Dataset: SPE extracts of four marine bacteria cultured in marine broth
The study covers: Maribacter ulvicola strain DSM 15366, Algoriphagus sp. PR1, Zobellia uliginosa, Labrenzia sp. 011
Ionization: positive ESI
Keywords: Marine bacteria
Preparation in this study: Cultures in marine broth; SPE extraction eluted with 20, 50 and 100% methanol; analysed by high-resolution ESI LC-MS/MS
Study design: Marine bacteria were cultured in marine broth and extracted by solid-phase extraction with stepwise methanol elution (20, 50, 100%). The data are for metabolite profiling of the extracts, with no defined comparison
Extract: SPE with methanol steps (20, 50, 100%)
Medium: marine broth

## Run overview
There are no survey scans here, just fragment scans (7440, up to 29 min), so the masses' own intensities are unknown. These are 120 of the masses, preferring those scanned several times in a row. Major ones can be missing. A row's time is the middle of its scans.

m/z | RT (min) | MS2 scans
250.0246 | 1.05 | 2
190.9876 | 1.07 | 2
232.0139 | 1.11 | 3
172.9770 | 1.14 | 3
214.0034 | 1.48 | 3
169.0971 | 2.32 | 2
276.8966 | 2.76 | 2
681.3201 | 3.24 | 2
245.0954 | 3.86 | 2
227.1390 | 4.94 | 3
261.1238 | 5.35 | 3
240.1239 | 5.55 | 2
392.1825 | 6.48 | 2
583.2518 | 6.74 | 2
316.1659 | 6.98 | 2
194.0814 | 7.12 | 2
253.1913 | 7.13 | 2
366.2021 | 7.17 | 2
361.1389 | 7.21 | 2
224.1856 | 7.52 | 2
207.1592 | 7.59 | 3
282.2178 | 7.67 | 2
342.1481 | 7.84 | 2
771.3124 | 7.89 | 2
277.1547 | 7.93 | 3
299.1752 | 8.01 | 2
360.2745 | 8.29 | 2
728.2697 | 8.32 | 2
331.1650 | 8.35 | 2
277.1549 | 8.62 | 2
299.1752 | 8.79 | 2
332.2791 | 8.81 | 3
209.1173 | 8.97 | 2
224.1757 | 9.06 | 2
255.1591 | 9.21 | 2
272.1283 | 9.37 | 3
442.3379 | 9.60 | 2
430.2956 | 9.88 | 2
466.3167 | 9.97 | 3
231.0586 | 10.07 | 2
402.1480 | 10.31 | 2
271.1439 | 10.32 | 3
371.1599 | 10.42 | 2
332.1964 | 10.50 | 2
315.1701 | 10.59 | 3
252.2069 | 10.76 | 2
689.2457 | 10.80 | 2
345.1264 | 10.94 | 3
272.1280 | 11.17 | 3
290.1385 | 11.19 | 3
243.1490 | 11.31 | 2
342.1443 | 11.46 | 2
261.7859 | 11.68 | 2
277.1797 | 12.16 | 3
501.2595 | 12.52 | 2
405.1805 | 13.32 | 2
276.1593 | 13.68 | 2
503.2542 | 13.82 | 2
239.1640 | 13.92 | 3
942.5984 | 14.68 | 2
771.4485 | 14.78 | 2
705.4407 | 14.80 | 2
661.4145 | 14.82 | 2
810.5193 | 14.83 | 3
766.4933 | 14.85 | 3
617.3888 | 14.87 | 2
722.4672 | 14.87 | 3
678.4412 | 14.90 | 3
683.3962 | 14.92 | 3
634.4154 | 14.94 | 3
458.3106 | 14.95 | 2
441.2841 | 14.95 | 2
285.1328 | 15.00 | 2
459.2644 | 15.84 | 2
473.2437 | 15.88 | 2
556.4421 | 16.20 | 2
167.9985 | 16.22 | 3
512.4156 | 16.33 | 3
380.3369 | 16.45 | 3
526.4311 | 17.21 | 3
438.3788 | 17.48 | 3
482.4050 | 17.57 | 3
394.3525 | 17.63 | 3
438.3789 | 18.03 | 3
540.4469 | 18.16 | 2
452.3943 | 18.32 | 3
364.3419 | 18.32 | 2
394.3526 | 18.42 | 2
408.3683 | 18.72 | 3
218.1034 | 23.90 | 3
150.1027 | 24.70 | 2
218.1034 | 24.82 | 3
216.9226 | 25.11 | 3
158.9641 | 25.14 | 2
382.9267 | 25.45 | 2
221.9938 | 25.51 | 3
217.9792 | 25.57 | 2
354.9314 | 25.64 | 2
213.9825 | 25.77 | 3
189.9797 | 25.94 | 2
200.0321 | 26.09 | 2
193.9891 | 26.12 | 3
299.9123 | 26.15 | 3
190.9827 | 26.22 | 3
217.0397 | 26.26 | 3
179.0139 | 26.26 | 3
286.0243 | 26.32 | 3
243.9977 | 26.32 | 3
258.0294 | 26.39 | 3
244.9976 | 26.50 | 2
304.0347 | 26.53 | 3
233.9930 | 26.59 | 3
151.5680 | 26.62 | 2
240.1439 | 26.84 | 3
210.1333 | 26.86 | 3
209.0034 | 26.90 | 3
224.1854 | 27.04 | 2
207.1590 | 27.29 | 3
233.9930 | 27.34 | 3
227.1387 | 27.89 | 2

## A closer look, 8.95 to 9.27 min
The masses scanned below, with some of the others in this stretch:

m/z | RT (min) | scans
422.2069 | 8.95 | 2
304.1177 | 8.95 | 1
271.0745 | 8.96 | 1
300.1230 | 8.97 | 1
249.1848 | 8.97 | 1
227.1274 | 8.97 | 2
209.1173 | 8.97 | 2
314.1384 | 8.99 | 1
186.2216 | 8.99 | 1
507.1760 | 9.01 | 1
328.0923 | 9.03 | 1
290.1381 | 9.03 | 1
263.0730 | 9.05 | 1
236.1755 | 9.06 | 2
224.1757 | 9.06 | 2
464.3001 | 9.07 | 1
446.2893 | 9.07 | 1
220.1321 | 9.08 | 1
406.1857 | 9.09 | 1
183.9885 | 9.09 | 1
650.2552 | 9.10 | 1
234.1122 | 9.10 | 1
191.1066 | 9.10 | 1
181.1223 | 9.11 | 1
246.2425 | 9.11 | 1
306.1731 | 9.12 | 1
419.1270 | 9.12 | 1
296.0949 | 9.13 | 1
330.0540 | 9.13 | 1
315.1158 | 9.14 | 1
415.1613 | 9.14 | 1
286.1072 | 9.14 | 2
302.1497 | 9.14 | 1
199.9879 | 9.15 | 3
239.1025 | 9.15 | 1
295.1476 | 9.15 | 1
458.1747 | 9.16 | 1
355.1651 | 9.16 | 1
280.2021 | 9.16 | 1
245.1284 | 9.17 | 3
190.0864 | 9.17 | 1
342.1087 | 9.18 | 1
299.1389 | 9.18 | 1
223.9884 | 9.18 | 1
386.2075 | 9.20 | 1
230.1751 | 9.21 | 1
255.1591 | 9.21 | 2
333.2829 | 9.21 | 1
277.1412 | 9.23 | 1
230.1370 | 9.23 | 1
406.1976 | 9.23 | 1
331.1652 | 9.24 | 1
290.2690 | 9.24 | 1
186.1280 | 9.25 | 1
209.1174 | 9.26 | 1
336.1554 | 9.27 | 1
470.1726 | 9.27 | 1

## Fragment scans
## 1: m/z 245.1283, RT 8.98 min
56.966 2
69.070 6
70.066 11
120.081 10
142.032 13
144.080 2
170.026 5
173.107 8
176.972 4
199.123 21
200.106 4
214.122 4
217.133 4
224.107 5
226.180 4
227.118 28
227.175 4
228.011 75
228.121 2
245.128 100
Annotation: Composition C14H17N2O2+; not identified further.

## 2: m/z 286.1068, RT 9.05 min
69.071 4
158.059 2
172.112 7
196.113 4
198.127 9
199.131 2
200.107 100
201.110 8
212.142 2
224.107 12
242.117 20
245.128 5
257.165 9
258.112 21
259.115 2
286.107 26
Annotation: C16H16NO4+; most likely C16H15NO4 as [M+H]+. No structure assigned. Confidence 0.76.
Peaks:
  172.112: C12H14N+
  196.113: C14H14N+ (loss of C2H2O4)
  198.127: C14H16N+ (loss of C2O4)
  200.107: C13H14NO+ (loss of C3H2O3)
  224.107: C15H14NO+ (loss of CH2O3)
  242.117: C15H16NO2+ (loss of CO2)
  258.112: C15H16NO3+ (loss of CO)
  286.107: C16H16NO4+ precursor

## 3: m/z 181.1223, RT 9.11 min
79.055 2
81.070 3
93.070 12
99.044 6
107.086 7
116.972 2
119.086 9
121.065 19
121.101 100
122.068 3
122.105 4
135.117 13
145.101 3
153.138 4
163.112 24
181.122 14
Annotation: Composition C11H17O2+; not identified further. Confidence 1.00.
Peaks:
  93.070: C7H9+ (loss of C4H8O2)
  99.044: C5H7O2+ (loss of C6H10)
  107.086: C8H11+ (loss of C3H6O2)
  119.086: C9H11+ (loss of C2H6O2)
  121.065: C8H9O+ (loss of C3H8O)
  121.101: C9H13+ (loss of C2H4O2)
  135.117: C10H15+ (loss of CH2O2)
  163.112: C11H15O+ (loss of H2O)
  181.122: C11H17O2+ precursor

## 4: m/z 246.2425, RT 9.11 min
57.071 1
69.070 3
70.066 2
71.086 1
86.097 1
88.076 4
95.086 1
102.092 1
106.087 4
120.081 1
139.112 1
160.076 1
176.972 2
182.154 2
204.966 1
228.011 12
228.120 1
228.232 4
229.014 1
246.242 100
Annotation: Composition C14H32NO2+; not identified further. Confidence 0.97.
Peaks:
  57.071: C4H9+
  69.070: C5H9+
  70.066: C4H8N+
  71.086: C5H11+
  86.097: C5H12N+
  88.076: C4H10NO+
  95.086: C7H11+
  102.092: C5H12NO+
  106.087: C4H12NO2+
  228.232: C14H30NO+ (loss of H2O)
  246.242: C14H32NO2+ precursor

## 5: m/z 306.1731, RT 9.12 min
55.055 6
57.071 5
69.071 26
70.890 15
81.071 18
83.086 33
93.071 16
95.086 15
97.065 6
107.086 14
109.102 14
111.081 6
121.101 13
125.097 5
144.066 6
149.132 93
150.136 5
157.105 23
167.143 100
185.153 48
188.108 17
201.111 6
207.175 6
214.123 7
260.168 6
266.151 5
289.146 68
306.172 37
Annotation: Tentative composition C14H28NO4S+. Confidence 0.51.
Peaks:
  55.055: C4H7+
  57.071: C4H9+
  69.071: C5H9+
  81.071: C6H9+
  83.086: C6H11+
  93.071: C7H9+
  95.086: C7H11+
  97.065: C6H9O+
  107.086: C8H11+
  109.102: C8H13+
  111.081: C7H11O+
  121.101: C9H13+
  125.097: C8H13O+
  144.066: C6H10NO3+
  149.132: C11H17+
  157.105: C9H17S+
  167.143: C11H19O+
  185.153: C11H21O2+
  188.108: C12H14NO+
  207.175: C14H23O+
  260.168: C13H26NO2S+ (loss of CH2O2)
  289.146: C14H25O4S+ (loss of NH3)
  306.172: C14H28NO4S+ precursor

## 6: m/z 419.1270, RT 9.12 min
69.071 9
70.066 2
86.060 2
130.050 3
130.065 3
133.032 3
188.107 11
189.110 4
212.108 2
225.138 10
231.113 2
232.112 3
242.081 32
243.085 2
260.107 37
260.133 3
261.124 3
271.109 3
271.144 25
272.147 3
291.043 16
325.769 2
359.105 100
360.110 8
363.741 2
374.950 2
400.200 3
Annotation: Formula candidates: C20H23N2O6S+ 0.41. Mass differences fit C2H4O2 to 359.105. Small ions: 69.071 C5H9+.

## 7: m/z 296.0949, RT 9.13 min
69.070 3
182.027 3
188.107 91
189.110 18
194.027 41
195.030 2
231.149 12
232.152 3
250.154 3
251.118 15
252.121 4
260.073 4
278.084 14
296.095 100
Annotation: Formula candidates: C14H18NO4S+ 0.48. Mass differences fit H2O to 278.084.

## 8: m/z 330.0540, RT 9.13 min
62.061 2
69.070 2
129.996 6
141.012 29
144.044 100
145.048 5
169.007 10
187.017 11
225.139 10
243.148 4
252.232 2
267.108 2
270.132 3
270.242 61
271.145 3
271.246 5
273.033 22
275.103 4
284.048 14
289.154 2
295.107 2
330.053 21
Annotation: [M+H]+ of C15H11N3O4S, probably Indolokine A3, O=C(O)CNC(=O)c1csc(C(=O)c2c[nH]c3ccccc23)n1. Confidence 0.74.
Candidates for C15H11N3O4S [M+H]+, with the chance of each:
  Indolokine A3, O=C(O)CNC(=O)c1csc(C(=O)c2c[nH]c3ccccc23)n1 74%
  something else 26%
Peaks:
  129.996: C4H4NO2S+
  141.012: C5H5N2OS+
  144.044: C9H6NO+ (piece *C(=O)c1c[nH]c2ccccc12)
  169.007: C6H5N2O2S+
  273.033: C13H9N2O3S+ (loss of C2H3NO)
  284.048: C14H10N3O2S+ (loss of CH2O2)
  330.053: C15H12N3O4S+ precursor

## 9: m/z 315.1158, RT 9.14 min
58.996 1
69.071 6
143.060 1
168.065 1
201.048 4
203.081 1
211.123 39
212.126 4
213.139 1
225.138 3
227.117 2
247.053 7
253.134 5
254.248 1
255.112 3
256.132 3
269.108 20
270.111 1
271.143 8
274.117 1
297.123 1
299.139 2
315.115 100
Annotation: Mass differences fit C5H8 to 247.053. Small ions: 69.071 C5H9+.

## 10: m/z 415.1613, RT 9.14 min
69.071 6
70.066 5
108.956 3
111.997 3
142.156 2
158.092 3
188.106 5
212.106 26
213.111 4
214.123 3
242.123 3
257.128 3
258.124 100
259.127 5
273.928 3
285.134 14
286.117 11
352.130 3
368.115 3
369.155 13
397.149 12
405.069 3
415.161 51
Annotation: Tentative composition C20H23N4O6+. Confidence 0.64.
Peaks:
  69.071: C5H9+
  70.066: C4H8N+
  188.106: C12H14NO+
  212.106: C14H14NO+
  258.124: C14H16N3O2+
  286.117: C15H16N3O3+
  369.155: C19H21N4O4+ (loss of CH2O2)
  397.149: C20H21N4O5+ (loss of H2O)
  415.161: C20H23N4O6+ precursor

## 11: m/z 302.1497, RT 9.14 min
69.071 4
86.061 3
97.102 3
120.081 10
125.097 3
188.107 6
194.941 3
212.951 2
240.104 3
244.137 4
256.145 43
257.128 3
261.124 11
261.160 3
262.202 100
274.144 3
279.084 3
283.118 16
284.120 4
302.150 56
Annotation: Mass differences fit CH2O2 to 256.145. Small ions: 120.081 C8H10N+.

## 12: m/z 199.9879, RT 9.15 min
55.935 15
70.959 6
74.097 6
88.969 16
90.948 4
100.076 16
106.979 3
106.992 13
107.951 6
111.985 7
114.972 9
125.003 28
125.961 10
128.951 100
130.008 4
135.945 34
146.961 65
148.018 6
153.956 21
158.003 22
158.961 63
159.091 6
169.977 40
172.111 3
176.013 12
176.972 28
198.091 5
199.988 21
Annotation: Probably not a sample metabolite as such: iron adduct ion, FeC5H8N2O3+. Confidence 0.93.

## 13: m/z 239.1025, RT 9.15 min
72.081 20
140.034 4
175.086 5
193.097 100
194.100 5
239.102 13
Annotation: Composition C11H15N2O4+; not identified further. Confidence 1.00.
Peaks:
  72.081: C4H10N+
  140.034: C6H6NO3+ (loss of C5H9NO)
  175.086: C10H11N2O+ (loss of CH2O2 + H2O)
  193.097: C10H13N2O2+ (loss of CH2O2)
  239.102: C11H15N2O4+ precursor

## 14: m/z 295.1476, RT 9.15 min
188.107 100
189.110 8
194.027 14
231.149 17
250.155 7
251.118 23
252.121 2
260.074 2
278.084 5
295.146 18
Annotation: Formula candidates: C15H23N2O2S+ 0.43.

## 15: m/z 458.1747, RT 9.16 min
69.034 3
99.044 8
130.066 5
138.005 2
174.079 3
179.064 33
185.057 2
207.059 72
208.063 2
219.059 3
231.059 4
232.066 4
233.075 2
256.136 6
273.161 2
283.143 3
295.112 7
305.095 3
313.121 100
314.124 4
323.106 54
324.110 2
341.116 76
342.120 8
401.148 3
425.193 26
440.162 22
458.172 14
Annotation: C23H28N3O5S+; most likely C23H27N3O5S as [M+H]+. No structure assigned. Confidence 0.84.
Peaks:
  99.044: C5H7O2+
  130.066: C9H8N+
  179.064: C9H11N2S+
  207.059: C10H11N2OS+
  256.136: C13H22NO2S+
  323.106: C15H19N2O4S+
  341.116: C15H21N2O5S+
  425.193: C23H27N3O5+•
  440.162: C23H26N3O4S+ (loss of H2O)
  458.172: C23H28N3O5S+ precursor

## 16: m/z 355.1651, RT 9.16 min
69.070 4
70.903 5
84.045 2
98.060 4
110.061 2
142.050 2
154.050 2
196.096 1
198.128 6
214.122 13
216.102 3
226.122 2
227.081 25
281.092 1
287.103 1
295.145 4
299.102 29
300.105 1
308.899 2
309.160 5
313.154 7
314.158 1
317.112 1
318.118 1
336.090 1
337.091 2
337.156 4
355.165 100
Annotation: C20H23N2O4+; most likely C20H22N2O4 as [M+H]+. No structure assigned. Confidence 0.92.
Candidates for C20H22N2O4 [M+H]+, with the chance of each:
  Asperorydine H, CNc1cccc2c1C(=O)C1C3C(O)=C(C(C)=O)C(=O)N3C(C)(C)C1C2 25%
  CC(=O)C1=C(O)C(Cc2c[nH]c3c(O)ccc(CC=C(C)C)c23)NC1=O (in silico) 3%
  CC(=O)C1=C(O)C2CC3(O)c4cccc(CC=C(C)C)c4NC3N2C1=O (in silico) 3%
  something else 69%
Peaks:
  69.070: C5H9+
  84.045: C4H6NO+
  98.060: C5H8NO+
  110.061: C6H8NO+
  142.050: C6H8NO3+
  154.050: C7H8NO3+
  196.096: C10H14NO3+
  198.128: C14H16N+
  214.122: C14H16NO+
  216.102: C13H14NO2+
  226.122: C15H16NO+
  227.081: C13H11N2O2+
  281.092: C16H13N2O3+ (loss of C4H10O)
  287.103: C15H15N2O4+ (loss of C5H8)
  295.145: C18H19N2O2+ (loss of C2H4O2)
  299.102: C16H15N2O4+ (loss of C4H8)
  309.160: C19H21N2O2+ (loss of CH2O2)
  313.154: C18H21N2O3+ (loss of C2H2O)
  337.156: C20H21N2O3+ (loss of H2O)
  355.165: C20H23N2O4+ precursor

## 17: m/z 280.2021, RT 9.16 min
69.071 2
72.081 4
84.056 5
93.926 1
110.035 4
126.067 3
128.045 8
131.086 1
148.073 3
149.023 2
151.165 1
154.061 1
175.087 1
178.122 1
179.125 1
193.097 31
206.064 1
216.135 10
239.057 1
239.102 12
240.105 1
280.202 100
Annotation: Small ions: 72.081 C4H10N+, 69.071 C5H9+.

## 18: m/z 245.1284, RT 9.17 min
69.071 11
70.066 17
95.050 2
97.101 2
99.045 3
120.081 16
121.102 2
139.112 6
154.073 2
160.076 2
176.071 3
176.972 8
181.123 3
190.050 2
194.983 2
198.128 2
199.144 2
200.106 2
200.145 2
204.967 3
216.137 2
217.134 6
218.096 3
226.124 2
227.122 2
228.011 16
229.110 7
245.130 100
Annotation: Composition C14H17N2O2+; not identified further. Confidence 1.00.
Candidates for C14H16N2O2 [M+H]+, with the chance of each:
  cyclo(L-Phe-D-Pro), O=C1NC(Cc2ccccc2)C(=O)N2CCCC12 34%
  something else 66%
Peaks:
  69.071: C5H9+
  70.066: C4H8N+
  95.050: C6H7O+
  97.101: C7H13+
  99.045: C5H7O2+
  120.081: C8H10N+
  121.102: C9H13+
  154.073: C7H10N2O2+•
  160.076: C10H10NO+ (loss of C4H7NO)
  176.071: C10H10NO2+ (loss of C4H7N)
  200.106: C13H14NO+ (loss of CH3NO)
  217.134: C13H17N2O+ (loss of CO)
  229.110: C14H15NO2+•
  245.130: C14H17N2O2+ precursor

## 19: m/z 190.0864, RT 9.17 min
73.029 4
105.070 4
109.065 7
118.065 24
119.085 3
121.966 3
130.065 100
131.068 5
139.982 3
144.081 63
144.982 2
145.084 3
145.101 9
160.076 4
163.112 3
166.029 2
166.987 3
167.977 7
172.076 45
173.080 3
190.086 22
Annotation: C11H12NO2+; most likely C11H11NO2 as [M+H]+. No structure assigned. Confidence 0.89. Class: Indoles and derivatives.
Candidates for C11H11NO2 [M+H]+, with the chance of each:
  2-hydroxy-3-(1H-indol-3-yl)propanal, O=CC(O)Cc1c[nH]c2ccccc12 25%
  2-hydroxy-3-(1H-indol-2-yl)propanal, O=CC(O)Cc1cc2ccccc2[nH]1 5%
  something else 70%
Peaks:
  109.065: C7H9O+ (loss of C4H3NO)
  118.065: C8H8N+ (loss of C3H4O2)
  130.065: C9H8N+ (loss of C2H4O2)
  144.081: C10H10N+ (loss of CH2O2)
  160.076: C10H10NO+ (loss of CH2O)
  172.076: C11H10NO+ (loss of H2O)
  190.086: C11H12NO2+ precursor

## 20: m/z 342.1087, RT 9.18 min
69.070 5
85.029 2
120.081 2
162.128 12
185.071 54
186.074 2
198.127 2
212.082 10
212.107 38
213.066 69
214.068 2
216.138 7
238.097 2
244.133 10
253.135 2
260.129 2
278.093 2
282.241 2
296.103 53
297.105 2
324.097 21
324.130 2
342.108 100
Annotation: C17H16N3O5+; most likely C17H15N3O5 as [M+H]+. No structure assigned. Confidence 0.96. Class: Carboxylic acids and derivatives.
Candidates for C17H15N3O5 [M+H]+, with the chance of each:
  O=C(O)CCC(NC(=O)c1nccc2c1[nH]c1ccccc12)C(=O)O (in silico) 14%
  O=C(O)CCC(NC(=O)c1cc2c(cn1)[nH]c1ccccc12)C(=O)O (in silico) 9%
  something else 77%
Peaks:
  69.070: C5H9+
  185.071: C11H9N2O+
  212.082: C12H10N3O+
  212.107: C14H14NO+
  213.066: C12H9N2O2+
  296.103: C16H14N3O3+ (loss of CH2O2)
  324.097: C17H14N3O4+ (loss of H2O)
  342.108: C17H16N3O5+ precursor

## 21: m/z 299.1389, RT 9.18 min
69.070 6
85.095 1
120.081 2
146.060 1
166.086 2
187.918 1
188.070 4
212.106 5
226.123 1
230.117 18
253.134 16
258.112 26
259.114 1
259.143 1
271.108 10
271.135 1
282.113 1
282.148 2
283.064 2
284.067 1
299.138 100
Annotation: Composition C17H19N2O3+; not identified further. Confidence 0.99.
Peaks:
  69.070: C5H9+
  120.081: C8H10N+
  166.086: C9H12NO2+
  188.070: C11H10NO2+
  212.106: C14H14NO+ (loss of C3H5NO2)
  226.123: C15H16NO+ (loss of C2H3NO2)
  230.117: C14H16NO2+ (loss of C3H3NO)
  253.134: C16H17N2O+ (loss of CH2O2)
  258.112: C15H16NO3+ (loss of C2H3N)
  271.108: C15H15N2O3+ (loss of C2H4)
  282.113: C17H16NO3+ (loss of NH3)
  299.138: C17H19N2O3+ precursor

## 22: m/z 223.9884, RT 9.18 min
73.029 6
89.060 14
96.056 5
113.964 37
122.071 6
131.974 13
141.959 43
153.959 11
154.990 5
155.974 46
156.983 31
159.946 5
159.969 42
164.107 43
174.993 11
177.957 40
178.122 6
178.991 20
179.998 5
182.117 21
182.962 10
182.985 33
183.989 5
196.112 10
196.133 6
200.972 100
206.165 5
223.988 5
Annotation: Reads as inorganic or metal-containing ion. Confidence 0.80.

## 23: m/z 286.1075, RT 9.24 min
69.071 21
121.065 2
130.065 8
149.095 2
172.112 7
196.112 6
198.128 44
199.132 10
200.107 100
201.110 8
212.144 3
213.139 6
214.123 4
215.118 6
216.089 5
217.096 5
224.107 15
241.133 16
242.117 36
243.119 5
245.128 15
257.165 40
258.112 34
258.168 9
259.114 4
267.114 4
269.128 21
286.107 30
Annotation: C16H16NO4+; most likely C16H15NO4 as [M+H]+. No structure assigned. Confidence 0.75.
Peaks:
  69.071: C5H9+
  130.065: C9H8N+
  172.112: C12H14N+
  196.112: C14H14N+ (loss of C2H2O4)
  198.128: C14H16N+ (loss of C2O4)
  200.107: C13H14NO+ (loss of C3H2O3)
  224.107: C15H14NO+ (loss of CH2O3)
  242.117: C15H16NO2+ (loss of CO2)
  258.112: C15H16NO3+ (loss of CO)
  286.107: C16H16NO4+ precursor

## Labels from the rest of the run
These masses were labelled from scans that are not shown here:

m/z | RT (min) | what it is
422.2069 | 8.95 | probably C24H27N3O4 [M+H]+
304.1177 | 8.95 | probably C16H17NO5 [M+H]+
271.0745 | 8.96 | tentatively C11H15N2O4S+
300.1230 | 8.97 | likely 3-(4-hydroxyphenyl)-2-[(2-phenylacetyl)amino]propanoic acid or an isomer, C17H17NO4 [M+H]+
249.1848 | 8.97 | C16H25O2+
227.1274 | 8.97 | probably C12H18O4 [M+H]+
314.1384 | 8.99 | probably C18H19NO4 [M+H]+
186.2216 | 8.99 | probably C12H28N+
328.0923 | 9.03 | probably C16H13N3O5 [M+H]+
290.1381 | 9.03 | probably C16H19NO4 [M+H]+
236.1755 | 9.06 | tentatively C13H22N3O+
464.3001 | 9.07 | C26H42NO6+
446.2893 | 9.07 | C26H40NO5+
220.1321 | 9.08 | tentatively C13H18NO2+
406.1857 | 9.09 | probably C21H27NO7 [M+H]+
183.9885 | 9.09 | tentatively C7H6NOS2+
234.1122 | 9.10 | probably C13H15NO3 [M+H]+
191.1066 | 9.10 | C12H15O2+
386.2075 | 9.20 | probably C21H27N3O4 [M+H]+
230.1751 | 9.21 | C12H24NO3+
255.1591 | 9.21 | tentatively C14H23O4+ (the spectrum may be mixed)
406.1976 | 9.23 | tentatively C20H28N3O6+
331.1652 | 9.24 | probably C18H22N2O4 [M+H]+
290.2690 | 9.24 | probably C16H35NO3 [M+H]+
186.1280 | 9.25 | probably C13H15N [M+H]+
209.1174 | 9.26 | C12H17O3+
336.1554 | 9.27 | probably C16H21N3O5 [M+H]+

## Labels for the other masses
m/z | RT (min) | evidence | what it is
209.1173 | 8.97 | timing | probably [M+H-H2O]+ of the molecule that gives 227.1274 (C12H18O4)
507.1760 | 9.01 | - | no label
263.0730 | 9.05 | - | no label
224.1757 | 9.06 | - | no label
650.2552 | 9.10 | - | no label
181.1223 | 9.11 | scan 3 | C11H17O2+
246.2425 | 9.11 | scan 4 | C14H32NO2+
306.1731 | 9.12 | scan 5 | tentatively C14H28NO4S+
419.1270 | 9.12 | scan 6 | no label
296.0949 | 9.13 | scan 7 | no label
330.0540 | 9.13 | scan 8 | likely Indolokine A3, C15H11N3O4S [M+H]+
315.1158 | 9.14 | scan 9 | no label
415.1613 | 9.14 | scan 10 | tentatively C20H23N4O6+
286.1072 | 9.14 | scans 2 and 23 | probably C16H15NO4 [M+H]+
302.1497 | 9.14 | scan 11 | no label
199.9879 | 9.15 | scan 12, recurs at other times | probably an iron adduct ion (perhaps background, or a peak's tail)
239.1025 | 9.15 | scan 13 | C11H15N2O4+
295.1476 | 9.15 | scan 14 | no label
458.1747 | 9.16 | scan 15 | probably C23H27N3O5S [M+H]+
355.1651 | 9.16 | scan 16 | probably C20H22N2O4 [M+H]+
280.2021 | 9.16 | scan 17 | no label
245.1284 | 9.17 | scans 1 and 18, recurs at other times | probably C14H17N2O2+ (perhaps background, or a peak's tail)
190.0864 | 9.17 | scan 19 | probably C11H11NO2 [M+H]+
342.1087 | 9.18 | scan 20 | probably C17H15N3O5 [M+H]+
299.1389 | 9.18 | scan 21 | C17H19N2O3+
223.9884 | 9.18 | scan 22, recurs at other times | probably an inorganic or metal-containing ion (perhaps background, or a peak's tail)
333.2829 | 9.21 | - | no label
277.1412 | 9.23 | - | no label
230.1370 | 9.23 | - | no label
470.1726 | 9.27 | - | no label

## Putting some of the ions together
- At 8.97 min, 2 masses probably come from one molecule, C12H18O4: 227.1274 [M+H]+ and 209.1173 [M+H-H2O]+.